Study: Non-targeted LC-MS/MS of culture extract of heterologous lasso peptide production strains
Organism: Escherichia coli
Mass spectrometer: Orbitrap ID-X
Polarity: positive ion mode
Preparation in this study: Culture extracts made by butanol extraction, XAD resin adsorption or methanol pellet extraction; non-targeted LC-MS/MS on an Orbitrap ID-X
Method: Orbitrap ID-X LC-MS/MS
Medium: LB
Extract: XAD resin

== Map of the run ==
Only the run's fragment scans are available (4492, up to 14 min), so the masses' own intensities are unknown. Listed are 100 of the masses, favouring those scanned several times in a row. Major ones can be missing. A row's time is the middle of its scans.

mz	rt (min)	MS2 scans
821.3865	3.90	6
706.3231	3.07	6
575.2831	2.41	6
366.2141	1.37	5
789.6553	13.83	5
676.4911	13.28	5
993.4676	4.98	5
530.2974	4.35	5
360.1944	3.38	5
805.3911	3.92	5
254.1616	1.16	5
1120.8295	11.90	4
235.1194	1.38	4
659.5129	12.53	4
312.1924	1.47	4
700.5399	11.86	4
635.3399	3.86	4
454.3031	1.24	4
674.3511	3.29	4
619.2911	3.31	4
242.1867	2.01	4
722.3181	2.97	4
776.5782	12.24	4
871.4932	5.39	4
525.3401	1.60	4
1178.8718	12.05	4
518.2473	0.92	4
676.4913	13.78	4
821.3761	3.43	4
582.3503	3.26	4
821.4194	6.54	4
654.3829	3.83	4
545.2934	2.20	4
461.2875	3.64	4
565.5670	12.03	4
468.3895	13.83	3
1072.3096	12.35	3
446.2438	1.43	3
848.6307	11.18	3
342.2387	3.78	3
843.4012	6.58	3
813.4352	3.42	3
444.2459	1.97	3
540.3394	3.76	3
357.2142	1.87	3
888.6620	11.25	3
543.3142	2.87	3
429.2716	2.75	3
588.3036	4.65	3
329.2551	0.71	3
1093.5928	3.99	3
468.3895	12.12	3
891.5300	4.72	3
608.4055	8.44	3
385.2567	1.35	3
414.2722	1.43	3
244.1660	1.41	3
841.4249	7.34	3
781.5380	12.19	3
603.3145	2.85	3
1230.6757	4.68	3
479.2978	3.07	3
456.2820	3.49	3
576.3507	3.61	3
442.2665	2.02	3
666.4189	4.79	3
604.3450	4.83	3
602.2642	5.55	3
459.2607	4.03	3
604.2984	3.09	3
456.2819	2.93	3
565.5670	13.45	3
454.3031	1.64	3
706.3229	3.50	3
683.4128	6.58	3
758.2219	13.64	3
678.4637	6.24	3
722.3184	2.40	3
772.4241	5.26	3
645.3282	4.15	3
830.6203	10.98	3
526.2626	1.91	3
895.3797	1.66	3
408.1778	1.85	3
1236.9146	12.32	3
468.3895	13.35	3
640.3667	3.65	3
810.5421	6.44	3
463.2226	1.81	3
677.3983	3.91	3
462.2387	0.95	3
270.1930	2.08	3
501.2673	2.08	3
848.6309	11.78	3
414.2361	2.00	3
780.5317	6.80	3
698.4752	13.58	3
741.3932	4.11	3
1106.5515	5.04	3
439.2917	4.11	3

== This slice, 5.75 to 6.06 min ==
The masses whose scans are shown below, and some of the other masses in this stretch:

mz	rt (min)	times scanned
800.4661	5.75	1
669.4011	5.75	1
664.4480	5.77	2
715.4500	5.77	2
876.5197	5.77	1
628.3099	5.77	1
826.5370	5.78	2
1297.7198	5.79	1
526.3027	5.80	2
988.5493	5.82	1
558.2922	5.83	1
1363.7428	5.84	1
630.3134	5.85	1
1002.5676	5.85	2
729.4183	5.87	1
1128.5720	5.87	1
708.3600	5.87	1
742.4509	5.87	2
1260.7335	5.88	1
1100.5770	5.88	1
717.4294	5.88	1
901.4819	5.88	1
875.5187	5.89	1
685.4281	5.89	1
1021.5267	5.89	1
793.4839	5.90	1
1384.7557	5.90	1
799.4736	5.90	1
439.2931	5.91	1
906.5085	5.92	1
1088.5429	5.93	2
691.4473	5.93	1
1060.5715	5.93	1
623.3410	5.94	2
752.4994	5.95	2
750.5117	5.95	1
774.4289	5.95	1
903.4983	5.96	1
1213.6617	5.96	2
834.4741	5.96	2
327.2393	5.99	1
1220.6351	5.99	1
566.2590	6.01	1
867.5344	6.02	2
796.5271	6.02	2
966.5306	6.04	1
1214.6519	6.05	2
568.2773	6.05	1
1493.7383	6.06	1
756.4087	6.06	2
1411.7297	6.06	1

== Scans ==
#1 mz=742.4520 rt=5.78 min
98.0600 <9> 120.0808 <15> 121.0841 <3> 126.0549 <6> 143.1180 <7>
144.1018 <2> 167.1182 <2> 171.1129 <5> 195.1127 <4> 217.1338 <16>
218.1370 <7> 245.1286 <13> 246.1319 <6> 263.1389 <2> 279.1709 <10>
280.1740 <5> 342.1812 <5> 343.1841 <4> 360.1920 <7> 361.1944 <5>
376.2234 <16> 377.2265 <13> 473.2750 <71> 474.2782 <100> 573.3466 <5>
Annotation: C38H60N7O8+; most likely C38H59N7O8 as [M+H]+. No structure assigned. This scan alone may not settle the call.
Assigned peaks:
- 473.2750 C25H37N4O5+
- 377.2265 C29H29+
- 361.1944 C28H25+
- 342.1812 C19H24N3O3+
- 279.1709 C15H23N2O3+
- 245.1286 C14H17N2O2+
- 217.1338 C13H17N2O+
- 171.1129 C8H15N2O2+
- 143.1180 C7H15N2O+
- 126.0549 C6H8NO2+
- 120.0808 C8H10N+
- 98.0600 C5H8NO+
Structure candidates for C38H59N7O8 [M+H]+, most likely first:
- 14% CCC(C)C(NC(=O)C1CCCN1C(=O)C(Cc1ccccc1)NC(=O)C1CCCN1C(=O)CN)C(=O)NC(CC(C)C)C(=O)NC(C(=O)O)C(C)C
- 14% CCC(C)C(NC(=O)C(NC(=O)C1CCCN1C(=O)C(Cc1ccccc1)NC(=O)C1CCCN1C(=O)CN)C(C)CC)C(=O)NC(C(=O)O)C(C)C
- 72% other

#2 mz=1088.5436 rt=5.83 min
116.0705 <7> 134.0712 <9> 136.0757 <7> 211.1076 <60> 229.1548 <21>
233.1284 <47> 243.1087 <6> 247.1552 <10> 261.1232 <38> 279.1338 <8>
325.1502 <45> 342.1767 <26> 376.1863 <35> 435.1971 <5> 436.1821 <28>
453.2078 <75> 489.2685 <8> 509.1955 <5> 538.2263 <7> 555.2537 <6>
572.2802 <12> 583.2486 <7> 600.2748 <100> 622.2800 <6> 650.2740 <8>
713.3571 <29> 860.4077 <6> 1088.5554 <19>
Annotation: Tentative composition C53H74N11O14+.
Assigned peaks:
- 376.1863 C19H26N3O5+
- 279.1338 C14H19N2O4+
- 261.1232 C14H17N2O3+
- 247.1552 C13H19N4O+
- 243.1087 C9H15N4O4+
- 233.1284 C13H17N2O2+
- 229.1548 C11H21N2O3+
- 211.1076 C10H15N2O3+
- 136.0757 C8H10NO+
- 134.0712 C7H8N3+
- 116.0705 C5H10NO2+

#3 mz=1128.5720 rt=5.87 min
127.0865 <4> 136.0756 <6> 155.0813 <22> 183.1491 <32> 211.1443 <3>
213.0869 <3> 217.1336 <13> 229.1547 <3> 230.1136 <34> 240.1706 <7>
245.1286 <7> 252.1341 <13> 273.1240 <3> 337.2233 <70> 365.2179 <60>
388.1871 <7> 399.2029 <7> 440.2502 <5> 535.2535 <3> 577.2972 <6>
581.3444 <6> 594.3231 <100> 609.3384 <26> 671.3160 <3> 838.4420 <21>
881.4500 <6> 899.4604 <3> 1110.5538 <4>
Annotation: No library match. No confident formula. Low-mass fragments fit 155.0813 C7H11N2O2+, 136.0756 C8H10NO+.

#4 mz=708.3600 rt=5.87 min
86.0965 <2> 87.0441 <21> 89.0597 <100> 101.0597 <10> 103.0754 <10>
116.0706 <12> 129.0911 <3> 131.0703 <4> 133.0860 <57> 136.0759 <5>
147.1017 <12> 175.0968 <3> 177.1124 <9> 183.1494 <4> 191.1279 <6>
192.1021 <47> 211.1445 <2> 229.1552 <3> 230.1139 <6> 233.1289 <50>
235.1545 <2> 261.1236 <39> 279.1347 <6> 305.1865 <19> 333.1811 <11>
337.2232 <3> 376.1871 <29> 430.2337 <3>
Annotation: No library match. No confident formula. Low-mass fragments fit 147.1017 C7H15O3+, 133.0860 C6H13O3+, 116.0706 C5H10NO2+, 103.0754 C5H11O2+, 101.0597 C5H9O2+, 89.0597 C4H9O2+, 87.0441 C4H7O2+. Possible markers: 133.0860 (polyethylene glycol unit), 89.0597 (polyethylene glycol unit).

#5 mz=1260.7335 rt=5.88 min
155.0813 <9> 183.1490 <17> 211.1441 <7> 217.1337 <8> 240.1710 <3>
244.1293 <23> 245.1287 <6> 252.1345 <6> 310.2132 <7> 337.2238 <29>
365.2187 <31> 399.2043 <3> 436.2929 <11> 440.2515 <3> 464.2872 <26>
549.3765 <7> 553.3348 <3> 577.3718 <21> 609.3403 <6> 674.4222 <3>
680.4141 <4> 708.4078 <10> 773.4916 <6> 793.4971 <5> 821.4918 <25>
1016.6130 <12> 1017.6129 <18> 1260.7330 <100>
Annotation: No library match. No confident formula. Low-mass fragments fit 155.0813 C7H11N2O2+.

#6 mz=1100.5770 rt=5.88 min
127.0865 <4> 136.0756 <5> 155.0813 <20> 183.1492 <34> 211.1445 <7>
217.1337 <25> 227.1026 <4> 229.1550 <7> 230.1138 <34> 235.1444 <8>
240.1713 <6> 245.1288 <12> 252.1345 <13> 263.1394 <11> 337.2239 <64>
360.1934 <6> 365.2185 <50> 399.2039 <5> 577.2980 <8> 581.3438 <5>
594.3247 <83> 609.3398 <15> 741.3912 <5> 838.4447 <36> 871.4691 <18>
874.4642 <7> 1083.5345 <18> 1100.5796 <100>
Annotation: Composition C55H78N11O13+; not identified further. Class: Carboxylic acids and derivatives.
Assigned peaks:
- 1100.5796 precursor
- 360.1934 C20H22N7+
- 337.2239 C17H29N4O3+
- 263.1394 C14H19N2O3+
- 252.1345 C12H18N3O3+
- 245.1288 C14H17N2O2+
- 240.1713 C12H22N3O2+
- 235.1444 C13H19N2O2+
- 230.1138 C9H16N3O4+
- 229.1550 C11H21N2O3+
- 227.1026 C10H15N2O4+
- 217.1337 C13H17N2O+
- 211.1445 C11H19N2O2+
- 183.1492 C10H19N2O+
- 155.0813 C7H11N2O2+
- 136.0756 C8H10NO+
- 127.0865 C6H11N2O+

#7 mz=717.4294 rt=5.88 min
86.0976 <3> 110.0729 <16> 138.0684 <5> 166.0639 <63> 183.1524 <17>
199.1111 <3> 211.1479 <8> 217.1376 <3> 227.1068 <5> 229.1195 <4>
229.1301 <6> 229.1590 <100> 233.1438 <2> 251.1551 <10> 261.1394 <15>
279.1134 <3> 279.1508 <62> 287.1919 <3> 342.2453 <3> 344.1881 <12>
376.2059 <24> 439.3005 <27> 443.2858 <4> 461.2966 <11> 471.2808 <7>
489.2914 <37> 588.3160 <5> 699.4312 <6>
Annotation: C35H57N8O8+; most likely C35H56N8O8 as [M+H]+. No structure assigned.
Assigned peaks:
- 443.2858 C21H39N4O6+
- 376.2059 C28H26N+
- 261.1394 C18H17N2+
- 251.1551 C17H19N2+
- 229.1590 C16H21O+
- 229.1301 C9H17N4O3+
- 227.1068 C15H15O2+
- 211.1479 C16H19+

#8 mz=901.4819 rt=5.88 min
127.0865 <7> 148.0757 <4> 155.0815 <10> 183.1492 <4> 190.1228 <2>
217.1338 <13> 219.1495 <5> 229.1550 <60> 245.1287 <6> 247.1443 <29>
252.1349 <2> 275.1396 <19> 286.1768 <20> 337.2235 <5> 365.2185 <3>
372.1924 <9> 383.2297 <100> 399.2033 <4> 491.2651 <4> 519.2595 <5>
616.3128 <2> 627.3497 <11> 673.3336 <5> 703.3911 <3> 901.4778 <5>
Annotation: C47H65N8O10+; most likely C47H64N8O10 as [M+H]+. No structure assigned. Class: Carboxylic acids and derivatives. This scan alone may not settle the call.
Assigned peaks:
- 901.4778 precursor
- 673.3336 C36H45N6O7+
- 627.3497 C32H47N6O7+
- 275.1396 C15H19N2O3+
- 247.1443 C14H19N2O2+
- 245.1287 C14H17N2O2+
- 229.1550 C11H21N2O3+
- 219.1495 C13H19N2O+
- 217.1338 C13H17N2O+
- 155.0815 C7H11N2O2+
- 148.0757 C9H10NO+
- 127.0865 C6H11N2O+

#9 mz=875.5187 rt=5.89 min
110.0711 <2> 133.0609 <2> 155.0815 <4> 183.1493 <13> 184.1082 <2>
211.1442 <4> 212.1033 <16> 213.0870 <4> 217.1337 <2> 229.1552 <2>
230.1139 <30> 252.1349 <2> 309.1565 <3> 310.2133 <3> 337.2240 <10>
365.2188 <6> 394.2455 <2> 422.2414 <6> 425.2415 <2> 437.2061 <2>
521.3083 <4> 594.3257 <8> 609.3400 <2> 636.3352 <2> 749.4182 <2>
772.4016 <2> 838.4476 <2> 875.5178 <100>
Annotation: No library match. No confident formula. Low-mass fragments fit 155.0815 C7H11N2O2+, 110.0711 C5H8N3+.

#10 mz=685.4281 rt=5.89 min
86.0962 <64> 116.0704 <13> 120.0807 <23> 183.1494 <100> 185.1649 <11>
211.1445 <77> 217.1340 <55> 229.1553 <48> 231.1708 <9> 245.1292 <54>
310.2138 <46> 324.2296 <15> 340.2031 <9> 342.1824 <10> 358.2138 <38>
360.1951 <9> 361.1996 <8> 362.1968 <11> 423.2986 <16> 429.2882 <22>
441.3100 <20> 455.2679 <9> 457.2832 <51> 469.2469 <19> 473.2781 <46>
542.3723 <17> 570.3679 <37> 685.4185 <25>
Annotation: Tentative composition C36H57N6O7+.
Assigned peaks:
- 473.2781 C27H39NO6+•
- 469.2469 C27H35NO6+•
- 457.2832 C27H39NO5+•
- 360.1951 C24H26NO2+
- 245.1292 C14H17N2O2+
- 231.1708 C11H23N2O3+
- 229.1553 C11H21N2O3+
- 217.1340 C13H17N2O+
- 211.1445 C11H19N2O2+
- 185.1649 C10H21N2O+
- 183.1494 C10H19N2O+
- 120.0807 C8H10N+
- 116.0704 C5H10NO2+
- 86.0962 C5H12N+
Structure candidates for C36H56N6O7 [M+H]+, most likely first:
- 10% CCC(C)C(N)C(=O)N1CCCC1C(=O)NC(Cc1ccccc1)C(=O)N1CCCC1C(=O)NC(CC(C)C)C(=O)NC(C(=O)O)C(C)C (in silico)
- 7% CCC(C)C(NC(=O)C(NC(=O)C1CCCN1C(=O)C(Cc1ccccc1)NC(=O)C1CCCN1)C(C)CC)C(=O)NC(C(=O)O)C(C)C
- 83% other

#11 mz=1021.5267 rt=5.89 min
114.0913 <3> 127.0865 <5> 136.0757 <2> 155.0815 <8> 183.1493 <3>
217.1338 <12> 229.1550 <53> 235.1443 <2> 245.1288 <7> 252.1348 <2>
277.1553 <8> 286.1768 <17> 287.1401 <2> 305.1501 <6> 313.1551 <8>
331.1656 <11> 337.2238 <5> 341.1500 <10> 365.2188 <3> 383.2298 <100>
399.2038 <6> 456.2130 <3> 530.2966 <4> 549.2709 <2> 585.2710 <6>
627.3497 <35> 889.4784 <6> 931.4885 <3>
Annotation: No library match. No confident formula. Low-mass fragments fit 155.0815 C7H11N2O2+, 127.0865 C6H11N2O+.

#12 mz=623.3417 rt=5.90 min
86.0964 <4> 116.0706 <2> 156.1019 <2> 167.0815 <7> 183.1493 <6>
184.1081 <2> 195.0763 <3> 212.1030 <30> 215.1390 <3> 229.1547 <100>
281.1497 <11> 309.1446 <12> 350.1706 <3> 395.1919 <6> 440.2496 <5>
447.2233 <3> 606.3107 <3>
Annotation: C29H47N6O9+; most likely C29H46N6O9 as [M+H]+. No structure assigned.
Assigned peaks:
- 440.2496 C20H34N5O6+
- 395.1919 C18H27N4O6+
- 229.1547 C11H21N2O3+
- 212.1030 C9H14N3O3+
- 183.1493 C10H19N2O+
- 167.0815 C8H11N2O2+

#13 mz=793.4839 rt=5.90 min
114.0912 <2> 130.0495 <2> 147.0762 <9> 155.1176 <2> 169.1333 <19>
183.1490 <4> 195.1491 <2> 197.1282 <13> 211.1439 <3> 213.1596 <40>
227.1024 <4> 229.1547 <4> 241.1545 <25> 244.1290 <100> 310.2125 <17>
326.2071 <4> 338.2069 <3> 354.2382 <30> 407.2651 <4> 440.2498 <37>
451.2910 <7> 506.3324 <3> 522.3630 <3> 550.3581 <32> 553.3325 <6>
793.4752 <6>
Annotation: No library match. No confident formula. Low-mass fragments fit 169.1333 C9H17N2O+, 147.0762 C5H11N2O3+.

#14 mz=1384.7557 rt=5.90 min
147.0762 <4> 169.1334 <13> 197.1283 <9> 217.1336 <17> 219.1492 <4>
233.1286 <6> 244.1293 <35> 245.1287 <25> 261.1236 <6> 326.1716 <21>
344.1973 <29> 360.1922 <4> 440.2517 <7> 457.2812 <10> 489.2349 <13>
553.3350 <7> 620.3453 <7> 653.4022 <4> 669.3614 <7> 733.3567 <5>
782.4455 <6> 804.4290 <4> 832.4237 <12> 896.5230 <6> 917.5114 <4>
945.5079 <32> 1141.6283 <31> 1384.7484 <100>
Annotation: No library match. No confident formula. Low-mass fragments fit 169.1334 C9H17N2O+, 147.0762 C5H11N2O3+.

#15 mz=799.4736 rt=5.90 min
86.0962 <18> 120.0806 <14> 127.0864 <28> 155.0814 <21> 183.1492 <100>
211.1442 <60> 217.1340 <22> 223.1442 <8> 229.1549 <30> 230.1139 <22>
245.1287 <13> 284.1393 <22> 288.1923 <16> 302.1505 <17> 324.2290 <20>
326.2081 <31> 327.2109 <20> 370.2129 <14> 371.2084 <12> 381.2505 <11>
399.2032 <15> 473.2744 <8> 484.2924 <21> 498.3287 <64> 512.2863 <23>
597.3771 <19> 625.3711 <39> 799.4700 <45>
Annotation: Tentative composition C40H63N8O9+.
Assigned peaks:
- 799.4700 precursor
- 498.3287 C24H44N5O6+
- 371.2084 C20H27N4O3+
- 370.2129 C21H28N3O3+
- 324.2290 C17H30N3O3+
- 302.1505 C16H20N3O3+
- 284.1393 C16H18N3O2+
- 245.1287 C14H17N2O2+
- 229.1549 C11H21N2O3+
- 223.1442 C12H19N2O2+
- 217.1340 C13H17N2O+
- 211.1442 C11H19N2O2+
- 183.1492 C10H19N2O+
- 155.0814 C7H11N2O2+
- 127.0864 C6H11N2O+
- 120.0806 C8H10N+
- 86.0962 C5H12N+

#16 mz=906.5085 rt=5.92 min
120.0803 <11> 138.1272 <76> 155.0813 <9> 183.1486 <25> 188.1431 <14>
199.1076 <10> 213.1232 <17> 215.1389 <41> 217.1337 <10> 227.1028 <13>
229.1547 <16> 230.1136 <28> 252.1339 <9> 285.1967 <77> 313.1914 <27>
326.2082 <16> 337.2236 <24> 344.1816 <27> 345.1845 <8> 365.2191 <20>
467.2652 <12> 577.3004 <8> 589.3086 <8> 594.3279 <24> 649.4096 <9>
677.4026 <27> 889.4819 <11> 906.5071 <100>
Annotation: Tentative composition C46H68N9O10+.
Assigned peaks:
- 906.5071 precursor
- 889.4819 C46H65N8O10+ loss of NH3
- 589.3086 C27H41N8O7+
- 337.2236 C17H29N4O3+
- 313.1914 C19H25N2O2+
- 285.1967 C18H25N2O+
- 252.1339 C12H18N3O3+
- 230.1136 C9H16N3O4+
- 229.1547 C11H21N2O3+
- 227.1028 C10H15N2O4+
- 217.1337 C13H17N2O+
- 215.1389 C10H19N2O3+
- 213.1232 C10H17N2O3+
- 199.1076 C9H15N2O3+
- 188.1431 C13H18N+
- 183.1486 C10H19N2O+
- 155.0813 C7H11N2O2+
- 138.1272 C9H16N+
- 120.0803 C8H10N+

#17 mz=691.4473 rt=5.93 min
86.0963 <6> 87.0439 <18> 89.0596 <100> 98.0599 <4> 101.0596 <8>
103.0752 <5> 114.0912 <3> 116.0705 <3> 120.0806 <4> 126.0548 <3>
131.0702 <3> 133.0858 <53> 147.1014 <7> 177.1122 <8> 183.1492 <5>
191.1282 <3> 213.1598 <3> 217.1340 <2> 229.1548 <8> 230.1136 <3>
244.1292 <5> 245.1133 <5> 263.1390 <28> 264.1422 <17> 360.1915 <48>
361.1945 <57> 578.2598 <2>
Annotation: Tentative composition C32H67O15+. This scan alone may not settle the call.
Assigned peaks:
- 177.1122 C8H17O4+
- 147.1014 C7H15O3+
- 133.0858 C6H13O3+
- 103.0752 C5H11O2+
- 101.0596 C5H9O2+
- 89.0596 C4H9O2+
- 87.0439 C4H7O2+

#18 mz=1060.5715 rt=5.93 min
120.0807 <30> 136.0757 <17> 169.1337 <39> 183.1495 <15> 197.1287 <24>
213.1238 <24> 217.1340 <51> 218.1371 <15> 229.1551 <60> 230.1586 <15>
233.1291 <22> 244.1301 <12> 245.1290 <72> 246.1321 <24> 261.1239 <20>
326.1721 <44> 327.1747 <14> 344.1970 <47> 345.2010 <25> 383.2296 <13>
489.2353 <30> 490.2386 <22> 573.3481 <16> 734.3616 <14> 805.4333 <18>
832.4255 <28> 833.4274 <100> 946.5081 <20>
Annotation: Tentatively Bradykinin, N=C(N)NCCCC(N)C(=O)N1CCCC1C(=O)N1CCCC1C(=O)NCC(=O)NC(Cc1ccccc1)C(=O)NC(CO)C(=O)N1CCCC1C(=O)NC(Cc1ccccc1)C(=O)NC(CCCNC(=N)N)C(=O)O or a related isomer (C50H73N15O11, [M+H]+).
Assigned peaks:
- 946.5081 C49H64N13O7+
- 345.2010 C16H29N2O6+
- 344.1970 C19H26N3O3+
- 261.1239 C14H17N2O3+
- 245.1290 C14H17N2O2+
- 233.1291 C13H17N2O2+
- 229.1551 C11H21N2O3+
- 217.1340 C13H17N2O+
- 213.1238 C10H17N2O3+
- 197.1287 C10H17N2O2+
- 183.1495 C10H19N2O+
- 169.1337 C9H17N2O+
- 136.0757 C8H10NO+
- 120.0807 C8H10N+

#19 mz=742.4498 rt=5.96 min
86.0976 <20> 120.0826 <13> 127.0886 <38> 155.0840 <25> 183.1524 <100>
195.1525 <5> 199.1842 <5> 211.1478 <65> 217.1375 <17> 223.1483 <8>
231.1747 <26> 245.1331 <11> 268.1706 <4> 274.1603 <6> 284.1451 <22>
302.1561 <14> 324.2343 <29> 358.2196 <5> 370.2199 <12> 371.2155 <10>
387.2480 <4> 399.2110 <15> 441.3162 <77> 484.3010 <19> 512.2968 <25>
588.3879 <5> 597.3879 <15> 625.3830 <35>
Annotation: Composition C38H60N7O8+; not identified further.
Assigned peaks:
- 324.2343 C11H30N7O4+
- 284.1451 C9H22N3O7+
- 268.1706 C18H22NO+
- 245.1331 C19H17+
- 231.1747 C16H23O+
- 223.1483 C17H19+
- 211.1478 C16H19+

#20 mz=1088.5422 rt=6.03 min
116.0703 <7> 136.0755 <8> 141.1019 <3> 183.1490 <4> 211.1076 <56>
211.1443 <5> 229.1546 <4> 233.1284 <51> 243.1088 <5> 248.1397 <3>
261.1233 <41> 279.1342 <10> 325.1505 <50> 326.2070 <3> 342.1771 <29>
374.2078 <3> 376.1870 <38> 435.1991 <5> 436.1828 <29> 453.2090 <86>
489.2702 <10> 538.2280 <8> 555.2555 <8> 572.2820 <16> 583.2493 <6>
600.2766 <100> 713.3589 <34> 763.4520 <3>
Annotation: Tentative composition C53H74N11O14+.
Assigned peaks:
- 261.1233 C14H17N2O3+
- 243.1088 C9H15N4O4+
- 233.1284 C13H17N2O2+
- 211.1443 C11H19N2O2+
- 211.1076 C10H15N2O3+
- 136.0755 C8H10NO+
- 116.0703 C5H10NO2+

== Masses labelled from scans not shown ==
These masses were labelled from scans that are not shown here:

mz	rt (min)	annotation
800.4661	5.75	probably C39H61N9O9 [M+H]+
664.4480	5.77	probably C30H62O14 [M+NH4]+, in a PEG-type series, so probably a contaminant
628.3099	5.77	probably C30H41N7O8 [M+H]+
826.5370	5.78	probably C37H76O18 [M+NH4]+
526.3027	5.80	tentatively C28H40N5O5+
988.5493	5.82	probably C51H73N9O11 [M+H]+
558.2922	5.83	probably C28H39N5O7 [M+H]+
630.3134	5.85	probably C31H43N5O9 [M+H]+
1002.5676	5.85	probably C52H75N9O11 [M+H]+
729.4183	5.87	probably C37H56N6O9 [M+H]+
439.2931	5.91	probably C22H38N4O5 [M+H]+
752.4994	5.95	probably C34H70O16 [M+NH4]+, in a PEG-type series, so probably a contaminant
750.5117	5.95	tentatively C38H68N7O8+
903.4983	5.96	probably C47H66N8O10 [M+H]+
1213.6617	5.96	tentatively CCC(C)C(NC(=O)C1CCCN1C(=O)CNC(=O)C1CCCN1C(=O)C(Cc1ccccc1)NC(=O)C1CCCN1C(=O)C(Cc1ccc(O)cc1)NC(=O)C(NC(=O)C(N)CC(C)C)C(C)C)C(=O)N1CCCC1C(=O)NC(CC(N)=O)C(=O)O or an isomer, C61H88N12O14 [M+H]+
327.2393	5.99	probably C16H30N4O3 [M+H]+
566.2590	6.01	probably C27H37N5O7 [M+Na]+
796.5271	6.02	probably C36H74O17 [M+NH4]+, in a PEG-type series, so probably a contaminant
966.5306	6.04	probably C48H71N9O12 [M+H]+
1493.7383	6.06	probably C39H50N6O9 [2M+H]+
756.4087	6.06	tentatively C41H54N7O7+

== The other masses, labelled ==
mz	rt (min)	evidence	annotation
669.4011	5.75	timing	probably [M+Na]+ of the molecule that gives 664.4480 (C30H62O14), in a PEG-type series, so probably a contaminant
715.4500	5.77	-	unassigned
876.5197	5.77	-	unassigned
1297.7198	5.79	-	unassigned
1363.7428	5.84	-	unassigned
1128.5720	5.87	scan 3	unassigned
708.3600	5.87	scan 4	unassigned
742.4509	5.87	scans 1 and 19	probably C38H59N7O8 [M+H]+
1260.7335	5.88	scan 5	unassigned
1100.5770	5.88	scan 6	C55H78N11O13+
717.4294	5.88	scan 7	probably C35H56N8O8 [M+H]+
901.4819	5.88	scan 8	probably C47H64N8O10 [M+H]+
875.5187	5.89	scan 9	unassigned
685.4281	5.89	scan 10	tentatively C36H57N6O7+
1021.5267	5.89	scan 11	unassigned
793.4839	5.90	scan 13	unassigned
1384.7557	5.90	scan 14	unassigned
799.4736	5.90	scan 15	tentatively C40H63N8O9+
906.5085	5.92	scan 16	tentatively C46H68N9O10+
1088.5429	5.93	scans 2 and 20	tentatively C53H74N11O14+
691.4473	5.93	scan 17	tentatively C32H67O15+
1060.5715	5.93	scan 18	tentatively Bradykinin or an isomer, C50H73N15O11 [M+H]+
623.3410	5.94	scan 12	probably C29H46N6O9 [M+H]+
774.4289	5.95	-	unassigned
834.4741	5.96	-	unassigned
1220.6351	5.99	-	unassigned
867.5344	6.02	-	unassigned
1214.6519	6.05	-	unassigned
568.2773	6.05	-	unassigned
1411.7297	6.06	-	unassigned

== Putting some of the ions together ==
- At 5.77 min, 2 masses probably come from one molecule, C30H62O14, in a PEG-type series, so probably a contaminant: 664.4480 [M+NH4]+ and 669.4011 [M+Na]+.